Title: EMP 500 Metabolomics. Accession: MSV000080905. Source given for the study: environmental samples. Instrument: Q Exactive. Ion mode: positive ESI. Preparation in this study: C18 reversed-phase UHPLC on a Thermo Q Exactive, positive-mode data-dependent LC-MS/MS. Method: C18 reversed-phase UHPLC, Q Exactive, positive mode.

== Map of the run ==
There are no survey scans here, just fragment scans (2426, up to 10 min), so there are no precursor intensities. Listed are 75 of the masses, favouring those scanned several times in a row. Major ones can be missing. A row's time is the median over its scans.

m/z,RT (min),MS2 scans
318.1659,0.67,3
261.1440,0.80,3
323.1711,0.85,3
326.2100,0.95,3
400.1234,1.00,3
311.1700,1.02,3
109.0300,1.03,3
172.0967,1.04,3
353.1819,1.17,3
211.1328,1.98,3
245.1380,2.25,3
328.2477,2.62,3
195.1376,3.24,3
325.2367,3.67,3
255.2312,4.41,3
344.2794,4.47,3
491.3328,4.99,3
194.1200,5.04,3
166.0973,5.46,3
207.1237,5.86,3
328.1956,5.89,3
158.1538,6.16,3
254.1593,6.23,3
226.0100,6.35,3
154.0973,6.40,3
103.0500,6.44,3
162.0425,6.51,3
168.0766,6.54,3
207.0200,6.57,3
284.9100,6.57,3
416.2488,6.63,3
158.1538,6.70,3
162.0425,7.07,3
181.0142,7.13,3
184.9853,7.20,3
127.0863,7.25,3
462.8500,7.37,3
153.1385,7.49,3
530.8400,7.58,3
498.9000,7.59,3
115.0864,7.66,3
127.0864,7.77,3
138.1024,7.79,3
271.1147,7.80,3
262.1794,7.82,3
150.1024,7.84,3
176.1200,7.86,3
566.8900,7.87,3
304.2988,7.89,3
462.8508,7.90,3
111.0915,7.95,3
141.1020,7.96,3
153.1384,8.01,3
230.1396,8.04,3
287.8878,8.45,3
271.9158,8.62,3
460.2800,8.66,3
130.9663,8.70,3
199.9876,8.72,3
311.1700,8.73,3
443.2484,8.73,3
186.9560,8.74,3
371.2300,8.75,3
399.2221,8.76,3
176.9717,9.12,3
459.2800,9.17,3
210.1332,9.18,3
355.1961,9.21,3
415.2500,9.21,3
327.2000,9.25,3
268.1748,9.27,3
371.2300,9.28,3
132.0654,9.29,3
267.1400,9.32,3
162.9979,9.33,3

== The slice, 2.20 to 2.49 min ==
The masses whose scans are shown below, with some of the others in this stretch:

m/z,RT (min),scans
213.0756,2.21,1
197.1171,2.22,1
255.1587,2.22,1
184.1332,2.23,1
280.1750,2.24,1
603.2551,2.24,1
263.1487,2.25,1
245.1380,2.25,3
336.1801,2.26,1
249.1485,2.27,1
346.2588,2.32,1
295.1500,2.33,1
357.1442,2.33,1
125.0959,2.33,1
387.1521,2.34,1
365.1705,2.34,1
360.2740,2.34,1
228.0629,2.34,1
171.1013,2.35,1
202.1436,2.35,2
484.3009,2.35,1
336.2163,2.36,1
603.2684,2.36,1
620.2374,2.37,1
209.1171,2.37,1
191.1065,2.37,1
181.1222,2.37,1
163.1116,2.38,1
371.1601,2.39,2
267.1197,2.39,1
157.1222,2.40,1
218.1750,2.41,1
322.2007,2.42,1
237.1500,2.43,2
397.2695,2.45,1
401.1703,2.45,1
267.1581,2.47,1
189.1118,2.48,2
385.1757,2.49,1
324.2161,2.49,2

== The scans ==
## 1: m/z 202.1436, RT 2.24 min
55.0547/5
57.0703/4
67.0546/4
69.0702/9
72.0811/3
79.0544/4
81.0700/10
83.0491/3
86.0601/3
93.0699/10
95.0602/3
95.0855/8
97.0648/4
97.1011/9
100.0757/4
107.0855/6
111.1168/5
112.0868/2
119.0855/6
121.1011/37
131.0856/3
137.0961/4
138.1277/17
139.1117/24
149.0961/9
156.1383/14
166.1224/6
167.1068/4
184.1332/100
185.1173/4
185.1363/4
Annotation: [M+H]+ of C10H19NO3; best candidate, uncertain: 10-amino-10-oxodecanoic acid, NC(=O)CCCCCCCCC(=O)O.
Fragment ions:
55.0547 C4H7+ (loss of C6H13NO3)
67.0546 C5H7+ (loss of C5H13NO3)
69.0702 C5H9+ (loss of C5H11NO3)
81.0700 C6H9+ (loss of C4H11NO3)
93.0699 C7H9+
95.0855 C7H11+ (loss of C3H9NO3)
97.0648 C6H9O+ (loss of C4H11NO2)
97.1011 C7H13+ (loss of C3H7NO3)
107.0855 C8H11+
111.1168 C8H15+ (loss of C2H5NO3)
119.0855 C9H11+
121.1011 C9H13+
137.0961 C9H13O+
138.1277 C9H16N+ (loss of CH2O2 + H2O)
139.1117 C9H15O+ (loss of CH5NO2)
149.0961 C10H13O+ (loss of 2 H2O + NH3)
156.1383 C9H18NO+ (loss of CH2O2)
166.1224 C10H16NO+ (loss of 2 H2O)
184.1332 C10H18NO2+ (loss of H2O)
Ranked candidates for C10H19NO3 [M+H]+:
10-amino-10-oxodecanoic acid, NC(=O)CCCCCCCCC(=O)O: 60%
8-amino-3,6-dimethyl-8-oxooctanoic acid, CC(CCC(C)CC(=O)O)CC(N)=O: 8%
something else: 32%

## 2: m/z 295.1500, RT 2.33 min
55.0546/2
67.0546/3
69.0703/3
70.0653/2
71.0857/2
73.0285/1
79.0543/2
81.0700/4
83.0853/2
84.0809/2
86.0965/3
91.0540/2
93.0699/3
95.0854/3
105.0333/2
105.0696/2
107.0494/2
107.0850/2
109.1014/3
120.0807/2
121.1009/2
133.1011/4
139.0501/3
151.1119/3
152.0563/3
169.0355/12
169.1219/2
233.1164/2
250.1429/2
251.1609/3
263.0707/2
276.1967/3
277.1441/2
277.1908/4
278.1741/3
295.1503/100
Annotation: Mass differences fit CO2 to 251.1609. Low-mass fragments fit 151.1119 C10H15O+, 133.1011 C10H13+, 121.1009 C9H13+, 109.1014 C8H13+, 107.0850 C8H11+, 105.0696 C8H9+, 95.0854 C7H11+, 93.0699 C7H9+, 91.0540 C7H7+, 86.0965 C5H12N+, 84.0809 C5H10N+, 83.0853 C6H11+, 81.0700 C6H9+, 79.0543 C6H7+, 73.0285 C3H5O2+, 71.0857 C5H11+, 70.0653 C4H8N+, 69.0703 C5H9+, 67.0546 C5H7+, 55.0546 C4H7+. Possible markers: 86.0965 (leucine or isoleucine immonium).

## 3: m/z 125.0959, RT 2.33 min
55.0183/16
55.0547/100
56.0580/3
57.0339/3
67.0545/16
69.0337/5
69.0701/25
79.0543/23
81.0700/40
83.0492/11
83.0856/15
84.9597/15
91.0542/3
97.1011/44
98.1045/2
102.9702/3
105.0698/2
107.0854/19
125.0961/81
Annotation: Ion formula C8H13O+; adduct and structure open.
Fragment ions:
55.0183 C3H3O+ (loss of C5H10)
55.0547 C4H7+ (loss of C4H6O)
67.0545 C5H7+ (loss of C3H6O)
69.0337 C4H5O+ (loss of C4H8)
69.0701 C5H9+ (loss of C3H4O)
79.0543 C6H7+ (loss of C2H6O)
81.0700 C6H9+ (loss of C2H4O)
83.0492 C5H7O+ (loss of C3H6)
83.0856 C6H11+ (loss of C2H2O)
97.1011 C7H13+ (loss of CO)
107.0854 C8H11+ (loss of H2O)
125.0961 precursor

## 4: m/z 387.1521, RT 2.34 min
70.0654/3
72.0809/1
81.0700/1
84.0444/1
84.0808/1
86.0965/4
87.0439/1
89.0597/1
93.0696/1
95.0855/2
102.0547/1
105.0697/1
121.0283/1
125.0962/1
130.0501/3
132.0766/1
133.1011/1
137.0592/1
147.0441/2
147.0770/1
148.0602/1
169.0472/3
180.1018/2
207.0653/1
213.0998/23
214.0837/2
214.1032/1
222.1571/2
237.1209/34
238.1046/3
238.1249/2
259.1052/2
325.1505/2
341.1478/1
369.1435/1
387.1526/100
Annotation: Best ion formula, uncertain: C18H24N2NaO6+.
Fragment ions:
70.0654 C4H8N+
86.0965 C5H12N+
89.0597 C4H9O2+
95.0855 C7H11+
130.0501 C5H8NO3+
147.0441 C9H7O2+
169.0472 C6H10NaO4+
180.1018 C10H14NO2+
213.0998 C11H14N2NaO+ (loss of C7H10O5)
214.0837 C11H13NNaO2+ (loss of C7H11NO4)
237.1209 C10H18N2NaO3+ (loss of C8H6O3)
238.1046 C10H17NNaO4+ (loss of C8H7NO2)
259.1052 C12H16N2NaO3+ (loss of C6H8O3)
325.1505 C17H22N2NaO3+ (loss of CH2O3)
369.1435 C18H22N2NaO5+ (loss of H2O)
387.1526 precursor

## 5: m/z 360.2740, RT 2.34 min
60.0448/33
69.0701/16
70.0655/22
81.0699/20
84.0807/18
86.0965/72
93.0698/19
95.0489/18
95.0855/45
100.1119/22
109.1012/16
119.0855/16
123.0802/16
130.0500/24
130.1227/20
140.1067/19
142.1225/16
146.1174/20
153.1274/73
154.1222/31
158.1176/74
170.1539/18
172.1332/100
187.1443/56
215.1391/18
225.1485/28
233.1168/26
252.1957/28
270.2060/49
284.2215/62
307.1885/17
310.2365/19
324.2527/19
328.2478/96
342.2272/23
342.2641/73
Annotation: C19H38NO5+; most likely C19H37NO5 as [M+H]+. No structure assigned.
Fragment ions:
60.0448 C2H6NO+
69.0701 C5H9+
70.0655 C4H8N+
81.0699 C6H9+
84.0807 C5H10N+
86.0965 C5H12N+
93.0698 C7H9+
95.0489 C6H7O+
95.0855 C7H11+
100.1119 C6H14N+
109.1012 C8H13+
119.0855 C9H11+
123.0802 C8H11O+
130.0500 C5H8NO3+
130.1227 C7H16NO+
140.1067 C8H14NO+
142.1225 C8H16NO+
146.1174 C7H16NO2+
153.1274 C10H17O+
154.1222 C9H16NO+
158.1176 C8H16NO2+
170.1539 C10H20NO+ (loss of C9H18O4)
172.1332 C9H18NO2+ (loss of C10H20O3)
270.2060 C15H28NO3+ (loss of C4H10O2)
284.2215 C16H30NO3+ (loss of C3H8O2)
310.2365 C18H32NO3+
324.2527 C19H34NO3+ (loss of 2 H2O)
328.2478 C18H34NO4+ (loss of CH4O)
342.2641 C19H36NO4+ (loss of H2O)

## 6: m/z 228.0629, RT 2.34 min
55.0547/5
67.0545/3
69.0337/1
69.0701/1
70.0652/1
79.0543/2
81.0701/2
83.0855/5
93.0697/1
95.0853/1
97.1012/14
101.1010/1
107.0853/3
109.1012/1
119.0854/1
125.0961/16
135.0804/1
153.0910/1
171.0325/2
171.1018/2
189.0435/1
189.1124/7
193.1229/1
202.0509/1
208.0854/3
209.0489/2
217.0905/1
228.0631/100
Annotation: Best ion formula, uncertain: C11H11NNaO3+. Another ion of the same compound would help confirm this.

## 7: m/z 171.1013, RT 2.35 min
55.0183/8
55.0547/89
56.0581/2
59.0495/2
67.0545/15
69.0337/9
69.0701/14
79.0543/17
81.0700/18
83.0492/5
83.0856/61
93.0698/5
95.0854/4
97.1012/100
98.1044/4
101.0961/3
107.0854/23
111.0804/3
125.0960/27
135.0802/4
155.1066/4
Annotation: Ion formula C9H15O3+; adduct and structure open. Likely class: Lactones.
Fragment ions:
55.0183 C3H3O+ (loss of C6H12O2)
55.0547 C4H7+ (loss of C5H8O3)
67.0545 C5H7+ (loss of C4H8O3)
69.0337 C4H5O+ (loss of C5H10O2)
69.0701 C5H9+ (loss of C4H6O3)
79.0543 C6H7+ (loss of C3H8O3)
81.0700 C6H9+ (loss of C3H6O3)
83.0492 C5H7O+ (loss of C4H8O2)
83.0856 C6H11+ (loss of C3H4O3)
93.0698 C7H9+ (loss of C2H6O3)
97.1012 C7H13+ (loss of C2H2O3)
107.0854 C8H11+ (loss of CH2O2 + H2O)
125.0960 C8H13O+ (loss of CH2O2)
135.0802 C9H11O+ (loss of 2 H2O)

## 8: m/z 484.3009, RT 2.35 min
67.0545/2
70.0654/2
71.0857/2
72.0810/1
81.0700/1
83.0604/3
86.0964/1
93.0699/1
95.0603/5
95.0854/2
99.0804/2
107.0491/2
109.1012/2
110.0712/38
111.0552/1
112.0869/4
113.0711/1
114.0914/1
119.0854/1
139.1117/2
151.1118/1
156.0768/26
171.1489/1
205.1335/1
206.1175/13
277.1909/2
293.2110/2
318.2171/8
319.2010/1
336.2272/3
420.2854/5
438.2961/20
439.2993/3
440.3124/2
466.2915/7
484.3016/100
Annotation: C24H42N3O7+; most likely C24H41N3O7 as [M+H]+. No structure assigned. Likely class: Carboxylic acids and derivatives. This scan alone may not settle the call.
Fragment ions:
67.0545 C5H7+
70.0654 C4H8N+
71.0857 C5H11+
83.0604 C4H7N2+
95.0603 C5H7N2+
95.0854 C7H11+
99.0804 C6H11O+
107.0491 C7H7O+
109.1012 C8H13+
110.0712 C5H8N3+
112.0869 C5H10N3+
139.1117 C9H15O+
156.0768 C6H10N3O2+
206.1175 C12H16NO2+
277.1909 C16H25N2O2+
293.2110 C18H29O3+ (loss of C6H13N3O4)
318.2171 C18H28N3O2+ (loss of C6H14O5)
336.2272 C18H30N3O3+ (loss of C6H12O4)
420.2854 C23H38N3O4+ (loss of CH2O2 + H2O)
438.2961 C23H40N3O5+ (loss of CH2O2)
440.3124 C23H42N3O5+ (loss of CO2)
466.2915 C24H40N3O6+ (loss of H2O)
484.3016 precursor

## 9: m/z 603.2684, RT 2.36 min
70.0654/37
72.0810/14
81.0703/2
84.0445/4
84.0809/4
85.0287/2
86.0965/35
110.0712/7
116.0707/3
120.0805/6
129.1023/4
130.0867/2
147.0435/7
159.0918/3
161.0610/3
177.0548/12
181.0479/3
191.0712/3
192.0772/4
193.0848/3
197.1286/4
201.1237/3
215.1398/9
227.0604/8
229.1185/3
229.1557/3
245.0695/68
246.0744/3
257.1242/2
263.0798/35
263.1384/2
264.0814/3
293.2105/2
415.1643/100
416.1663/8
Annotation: Low-mass fragments fit 120.0805 C8H10N+, 86.0965 C5H12N+, 72.0810 C4H10N+, 70.0654 C4H8N+. Possible markers: 86.0965 (leucine or isoleucine immonium), 70.0654 (proline immonium).

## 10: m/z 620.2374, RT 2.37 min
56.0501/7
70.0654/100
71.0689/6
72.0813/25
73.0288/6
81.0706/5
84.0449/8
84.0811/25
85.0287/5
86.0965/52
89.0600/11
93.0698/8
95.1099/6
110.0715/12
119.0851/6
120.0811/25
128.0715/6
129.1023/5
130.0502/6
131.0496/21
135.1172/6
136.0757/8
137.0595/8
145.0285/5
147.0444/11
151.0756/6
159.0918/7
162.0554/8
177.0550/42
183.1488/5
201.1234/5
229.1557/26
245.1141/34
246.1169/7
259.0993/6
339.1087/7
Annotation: Low-mass fragments fit 159.0918 C10H11N2+, 135.1172 C10H15+, 130.0502 C5H8NO3+, 128.0715 C6H10NO2+, 120.0811 C8H10N+, 119.0851 C9H11+, 93.0698 C7H9+, 89.0600 C4H9O2+, 86.0965 C5H12N+, 84.0811 C5H10N+, 84.0449 C4H6NO+, 81.0706 C6H9+, 73.0288 C3H5O2+, 72.0813 C4H10N+, 70.0654 C4H8N+, 56.0501 C3H6N+. Possible markers: 120.0811 (phenylalanine immonium), 86.0965 (leucine or isoleucine immonium), 84.0811 (lysine or pipecolate immonium).

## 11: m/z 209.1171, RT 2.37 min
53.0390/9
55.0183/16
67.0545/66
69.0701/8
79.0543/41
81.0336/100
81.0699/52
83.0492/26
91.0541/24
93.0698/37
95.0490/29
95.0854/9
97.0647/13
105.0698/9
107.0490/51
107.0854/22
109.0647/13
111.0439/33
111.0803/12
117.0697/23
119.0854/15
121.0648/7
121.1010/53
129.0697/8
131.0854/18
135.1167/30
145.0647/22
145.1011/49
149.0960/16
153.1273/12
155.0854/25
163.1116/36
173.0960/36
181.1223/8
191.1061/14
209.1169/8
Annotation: Ion formula C12H17O3+; adduct and structure open.
Fragment ions:
53.0390 C4H5+ (loss of C8H12O3)
55.0183 C3H3O+ (loss of C9H14O2)
67.0545 C5H7+ (loss of C7H10O3)
69.0701 C5H9+ (loss of C7H8O3)
79.0543 C6H7+ (loss of C6H10O3)
81.0336 C5H5O+ (loss of C7H12O2)
81.0699 C6H9+ (loss of C6H8O3)
83.0492 C5H7O+ (loss of C7H10O2)
91.0541 C7H7+ (loss of C5H10O3)
93.0698 C7H9+ (loss of C5H8O3)
95.0490 C6H7O+ (loss of C6H10O2)
95.0854 C7H11+ (loss of C5H6O3)
97.0647 C6H9O+ (loss of C6H8O2)
105.0698 C8H9+ (loss of C4H8O3)
107.0490 C7H7O+ (loss of C5H10O2)
107.0854 C8H11+ (loss of C4H6O3)
109.0647 C7H9O+ (loss of C5H8O2)
111.0439 C6H7O2+ (loss of C6H10O)
111.0803 C7H11O+ (loss of C5H6O2)
117.0697 C9H9+ (loss of C3H8O3)
119.0854 C9H11+ (loss of C3H6O3)
121.0648 C8H9O+ (loss of C4H8O2)
121.1010 C9H13+ (loss of C3H4O3)
129.0697 C10H9+
131.0854 C10H11+ (loss of C2H6O3)
135.1167 C10H15+ (loss of C2H2O3)
145.0647 C10H9O+
145.1011 C11H13+ (loss of CH2O2 + H2O)
149.0960 C10H13O+ (loss of C2H4O2)
153.1273 C10H17O+ (loss of C2O2)
155.0854 C12H11+ (loss of 3 H2O)
163.1116 C11H15O+ (loss of CH2O2)
173.0960 C12H13O+ (loss of 2 H2O)
181.1223 C11H17O2+ (loss of CO)
191.1061 C12H15O2+ (loss of H2O)
209.1169 precursor

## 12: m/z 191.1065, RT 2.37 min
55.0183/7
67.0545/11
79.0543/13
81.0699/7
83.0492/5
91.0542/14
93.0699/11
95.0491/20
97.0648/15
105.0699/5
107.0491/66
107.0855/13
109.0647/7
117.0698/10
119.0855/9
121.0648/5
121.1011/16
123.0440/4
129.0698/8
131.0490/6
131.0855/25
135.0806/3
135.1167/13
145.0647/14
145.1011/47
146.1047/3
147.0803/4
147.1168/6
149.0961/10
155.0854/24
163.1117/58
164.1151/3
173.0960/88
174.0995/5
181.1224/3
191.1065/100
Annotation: Ion formula C12H15O2+; adduct and structure open.
Fragment ions:
55.0183 C3H3O+ (loss of C9H12O)
67.0545 C5H7+ (loss of C7H8O2)
79.0543 C6H7+ (loss of C6H8O2)
81.0699 C6H9+ (loss of C6H6O2)
83.0492 C5H7O+ (loss of C7H8O)
91.0542 C7H7+ (loss of C5H8O2)
93.0699 C7H9+ (loss of C5H6O2)
95.0491 C6H7O+ (loss of C6H8O)
97.0648 C6H9O+ (loss of C6H6O)
105.0699 C8H9+ (loss of C4H6O2)
107.0491 C7H7O+ (loss of C5H8O)
107.0855 C8H11+ (loss of C4H4O2)
109.0647 C7H9O+ (loss of C5H6O)
117.0698 C9H9+ (loss of C3H6O2)
119.0855 C9H11+ (loss of C3H4O2)
121.0648 C8H9O+ (loss of C4H6O)
121.1011 C9H13+ (loss of C3H2O2)
123.0440 C7H7O2+ (loss of C5H8)
129.0698 C10H9+ (loss of C2H6O2)
131.0490 C9H7O+ (loss of C3H8O)
131.0855 C10H11+ (loss of C2H4O2)
135.1167 C10H15+ (loss of C2O2)
145.0647 C10H9O+ (loss of C2H6O)
145.1011 C11H13+ (loss of CH2O2)
147.0803 C10H11O+ (loss of C2H4O)
147.1168 C11H15+ (loss of CO2)
149.0961 C10H13O+ (loss of C2H2O)
155.0854 C12H11+ (loss of 2 H2O)
163.1117 C11H15O+ (loss of CO)
173.0960 C12H13O+ (loss of H2O)
191.1065 precursor

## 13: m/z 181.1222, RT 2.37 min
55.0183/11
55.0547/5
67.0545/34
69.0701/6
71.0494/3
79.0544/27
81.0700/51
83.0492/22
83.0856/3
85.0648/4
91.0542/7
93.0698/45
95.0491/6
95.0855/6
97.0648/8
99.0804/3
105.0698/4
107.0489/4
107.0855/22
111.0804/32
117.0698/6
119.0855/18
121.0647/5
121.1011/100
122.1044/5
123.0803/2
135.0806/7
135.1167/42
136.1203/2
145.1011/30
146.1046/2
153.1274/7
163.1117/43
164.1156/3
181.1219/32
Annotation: C11H17O2+; most likely C11H16O2 as [M+H]+. No structure assigned.
Fragment ions:
55.0183 C3H3O+ (loss of C8H14O)
55.0547 C4H7+ (loss of C7H10O2)
67.0545 C5H7+ (loss of C6H10O2)
69.0701 C5H9+ (loss of C6H8O2)
79.0544 C6H7+ (loss of C5H10O2)
81.0700 C6H9+ (loss of C5H8O2)
83.0492 C5H7O+ (loss of C6H10O)
85.0648 C5H9O+ (loss of C6H8O)
91.0542 C7H7+ (loss of C4H10O2)
93.0698 C7H9+ (loss of C4H8O2)
95.0491 C6H7O+ (loss of C5H10O)
95.0855 C7H11+ (loss of C4H6O2)
97.0648 C6H9O+ (loss of C5H8O)
105.0698 C8H9+ (loss of C3H8O2)
107.0489 C7H7O+ (loss of C4H10O)
107.0855 C8H11+ (loss of C3H6O2)
111.0804 C7H11O+ (loss of C4H6O)
117.0698 C9H9+
119.0855 C9H11+ (loss of C2H6O2)
121.0647 C8H9O+ (loss of C3H8O)
121.1011 C9H13+ (loss of C2H4O2)
135.0806 C9H11O+ (loss of C2H6O)
135.1167 C10H15+ (loss of CH2O2)
145.1011 C11H13+ (loss of 2 H2O)
153.1274 C10H17O+ (loss of CO)
163.1117 C11H15O+ (loss of H2O)
181.1219 precursor

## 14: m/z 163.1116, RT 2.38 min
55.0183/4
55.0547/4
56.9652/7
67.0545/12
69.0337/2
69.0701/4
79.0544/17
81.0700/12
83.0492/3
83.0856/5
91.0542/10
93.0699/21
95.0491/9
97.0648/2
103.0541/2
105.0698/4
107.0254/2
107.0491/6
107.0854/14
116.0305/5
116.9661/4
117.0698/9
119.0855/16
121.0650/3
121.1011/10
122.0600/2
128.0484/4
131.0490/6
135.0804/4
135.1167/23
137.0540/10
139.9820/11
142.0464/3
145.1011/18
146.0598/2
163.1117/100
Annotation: Elutes with scan 13, and the two masses fit one molecule, C11H16O2, as [M+H]+ there and [M+H-H2O]+ here. So this ion is probably C11H15O+.
Fragment ions:
55.0183 C3H3O+ (loss of C8H12)
55.0547 C4H7+ (loss of C7H8O)
67.0545 C5H7+ (loss of C6H8O)
69.0337 C4H5O+ (loss of C7H10)
69.0701 C5H9+ (loss of C6H6O)
79.0544 C6H7+ (loss of C5H8O)
81.0700 C6H9+ (loss of C5H6O)
83.0492 C5H7O+ (loss of C6H8)
83.0856 C6H11+ (loss of C5H4O)
91.0542 C7H7+ (loss of C4H8O)
93.0699 C7H9+ (loss of C4H6O)
95.0491 C6H7O+ (loss of C5H8)
97.0648 C6H9O+ (loss of C5H6)
103.0541 C8H7+ (loss of C3H8O)
105.0698 C8H9+ (loss of C3H6O)
107.0491 C7H7O+ (loss of C4H8)
107.0854 C8H11+ (loss of C3H4O)
117.0698 C9H9+ (loss of C2H6O)
119.0855 C9H11+ (loss of C2H4O)
121.0650 C8H9O+ (loss of C3H6)
121.1011 C9H13+ (loss of C2H2O)
135.0804 C9H11O+ (loss of C2H4)
135.1167 C10H15+ (loss of CO)
145.1011 C11H13+ (loss of H2O)
163.1117 precursor

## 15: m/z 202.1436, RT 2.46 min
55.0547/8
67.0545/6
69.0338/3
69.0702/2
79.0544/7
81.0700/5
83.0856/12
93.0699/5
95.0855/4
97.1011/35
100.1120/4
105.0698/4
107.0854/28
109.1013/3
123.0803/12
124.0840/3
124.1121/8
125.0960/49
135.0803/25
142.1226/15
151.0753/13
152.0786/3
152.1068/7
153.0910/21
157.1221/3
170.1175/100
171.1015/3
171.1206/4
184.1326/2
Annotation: C10H20NO3+; most likely C10H19NO3 as [M+H]+. No structure assigned. Likely class: Fatty Acyls.
Fragment ions:
55.0547 C4H7+ (loss of C6H13NO3)
67.0545 C5H7+ (loss of C5H13NO3)
79.0544 C6H7+
81.0700 C6H9+ (loss of C4H11NO3)
83.0856 C6H11+ (loss of C4H9NO3)
93.0699 C7H9+
95.0855 C7H11+ (loss of C3H9NO3)
97.1011 C7H13+ (loss of C3H7NO3)
107.0854 C8H11+
123.0803 C8H11O+
124.1121 C8H14N+ (loss of C2H6O3)
125.0960 C8H13O+ (loss of C2H7NO2)
135.0803 C9H11O+
142.1226 C8H16NO+ (loss of C2H4O2)
152.1068 C9H14NO+
153.0910 C9H13O2+
170.1175 C9H16NO2+ (loss of CH4O)
Ranked candidates for C10H19NO3 [M+H]+:
methyl 9-amino-9-oxononanoate, COC(=O)CCCCCCCC(N)=O: 42%
10-amino-10-oxodecanoic acid, NC(=O)CCCCCCCCC(=O)O: 3%
8-amino-3,6-dimethyl-8-oxooctanoic acid, CC(CCC(C)CC(=O)O)CC(N)=O: 3%
something else: 52%

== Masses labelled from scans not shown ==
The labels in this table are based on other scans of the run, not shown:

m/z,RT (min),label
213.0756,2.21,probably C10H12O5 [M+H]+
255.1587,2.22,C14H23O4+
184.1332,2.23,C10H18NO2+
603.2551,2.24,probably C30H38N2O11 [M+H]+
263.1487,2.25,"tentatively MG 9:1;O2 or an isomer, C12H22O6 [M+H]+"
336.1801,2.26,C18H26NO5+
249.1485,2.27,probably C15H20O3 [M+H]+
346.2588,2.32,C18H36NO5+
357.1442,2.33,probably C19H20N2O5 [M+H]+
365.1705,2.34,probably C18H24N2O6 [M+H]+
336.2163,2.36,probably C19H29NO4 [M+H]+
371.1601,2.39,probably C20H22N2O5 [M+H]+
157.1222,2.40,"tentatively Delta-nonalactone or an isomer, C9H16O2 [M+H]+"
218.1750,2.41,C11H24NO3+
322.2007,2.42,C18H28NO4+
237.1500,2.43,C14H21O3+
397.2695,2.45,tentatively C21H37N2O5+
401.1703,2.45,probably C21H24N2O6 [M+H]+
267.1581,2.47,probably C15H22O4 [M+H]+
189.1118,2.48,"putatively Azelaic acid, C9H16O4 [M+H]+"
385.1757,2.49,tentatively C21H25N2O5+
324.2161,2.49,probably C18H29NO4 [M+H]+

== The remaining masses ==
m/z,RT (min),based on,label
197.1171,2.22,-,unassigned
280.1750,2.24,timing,probably [M+NH4]+ of the molecule that gives 263.1487 (tentatively MG 9:1;O2 or an isomer)
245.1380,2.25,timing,probably [M+H-H2O]+ of the molecule that gives 263.1487 (tentatively MG 9:1;O2 or an isomer)
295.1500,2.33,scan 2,unassigned
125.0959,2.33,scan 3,C8H13O+
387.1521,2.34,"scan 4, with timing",probably [M+Na]+ of the molecule that gives 365.1705 (C18H24N2O6)
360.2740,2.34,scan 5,probably C19H37NO5 [M+H]+
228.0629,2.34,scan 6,tentatively C11H11NNaO3+
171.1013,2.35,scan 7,C9H15O3+
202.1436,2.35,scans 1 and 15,"tentatively 10-amino-10-oxodecanoic acid, C10H19NO3 [M+H]+"
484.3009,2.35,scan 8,probably C24H41N3O7 [M+H]+
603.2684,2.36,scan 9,unassigned
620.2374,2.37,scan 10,unassigned
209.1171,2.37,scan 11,C12H17O3+
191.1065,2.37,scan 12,C12H15O2+
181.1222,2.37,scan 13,probably C11H16O2 [M+H]+
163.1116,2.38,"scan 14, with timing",probably [M+H-H2O]+ of the molecule that gives 181.1222 (C11H16O2)
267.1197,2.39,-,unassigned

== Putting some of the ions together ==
- At 2.25 min, 3 masses probably come from one molecule, tentatively MG 9:1;O2 or an isomer (C12H22O6): 263.1487 [M+H]+, 280.1750 [M+NH4]+ and 245.1380 [M+H-H2O]+.
- At 2.34 min, 2 masses probably come from one molecule, C18H24N2O6: 365.1705 [M+H]+ and 387.1521 [M+Na]+.
- At 2.37 min, 2 masses probably come from one molecule, C11H16O2: 181.1222 [M+H]+ and 163.1116 [M+H-H2O]+.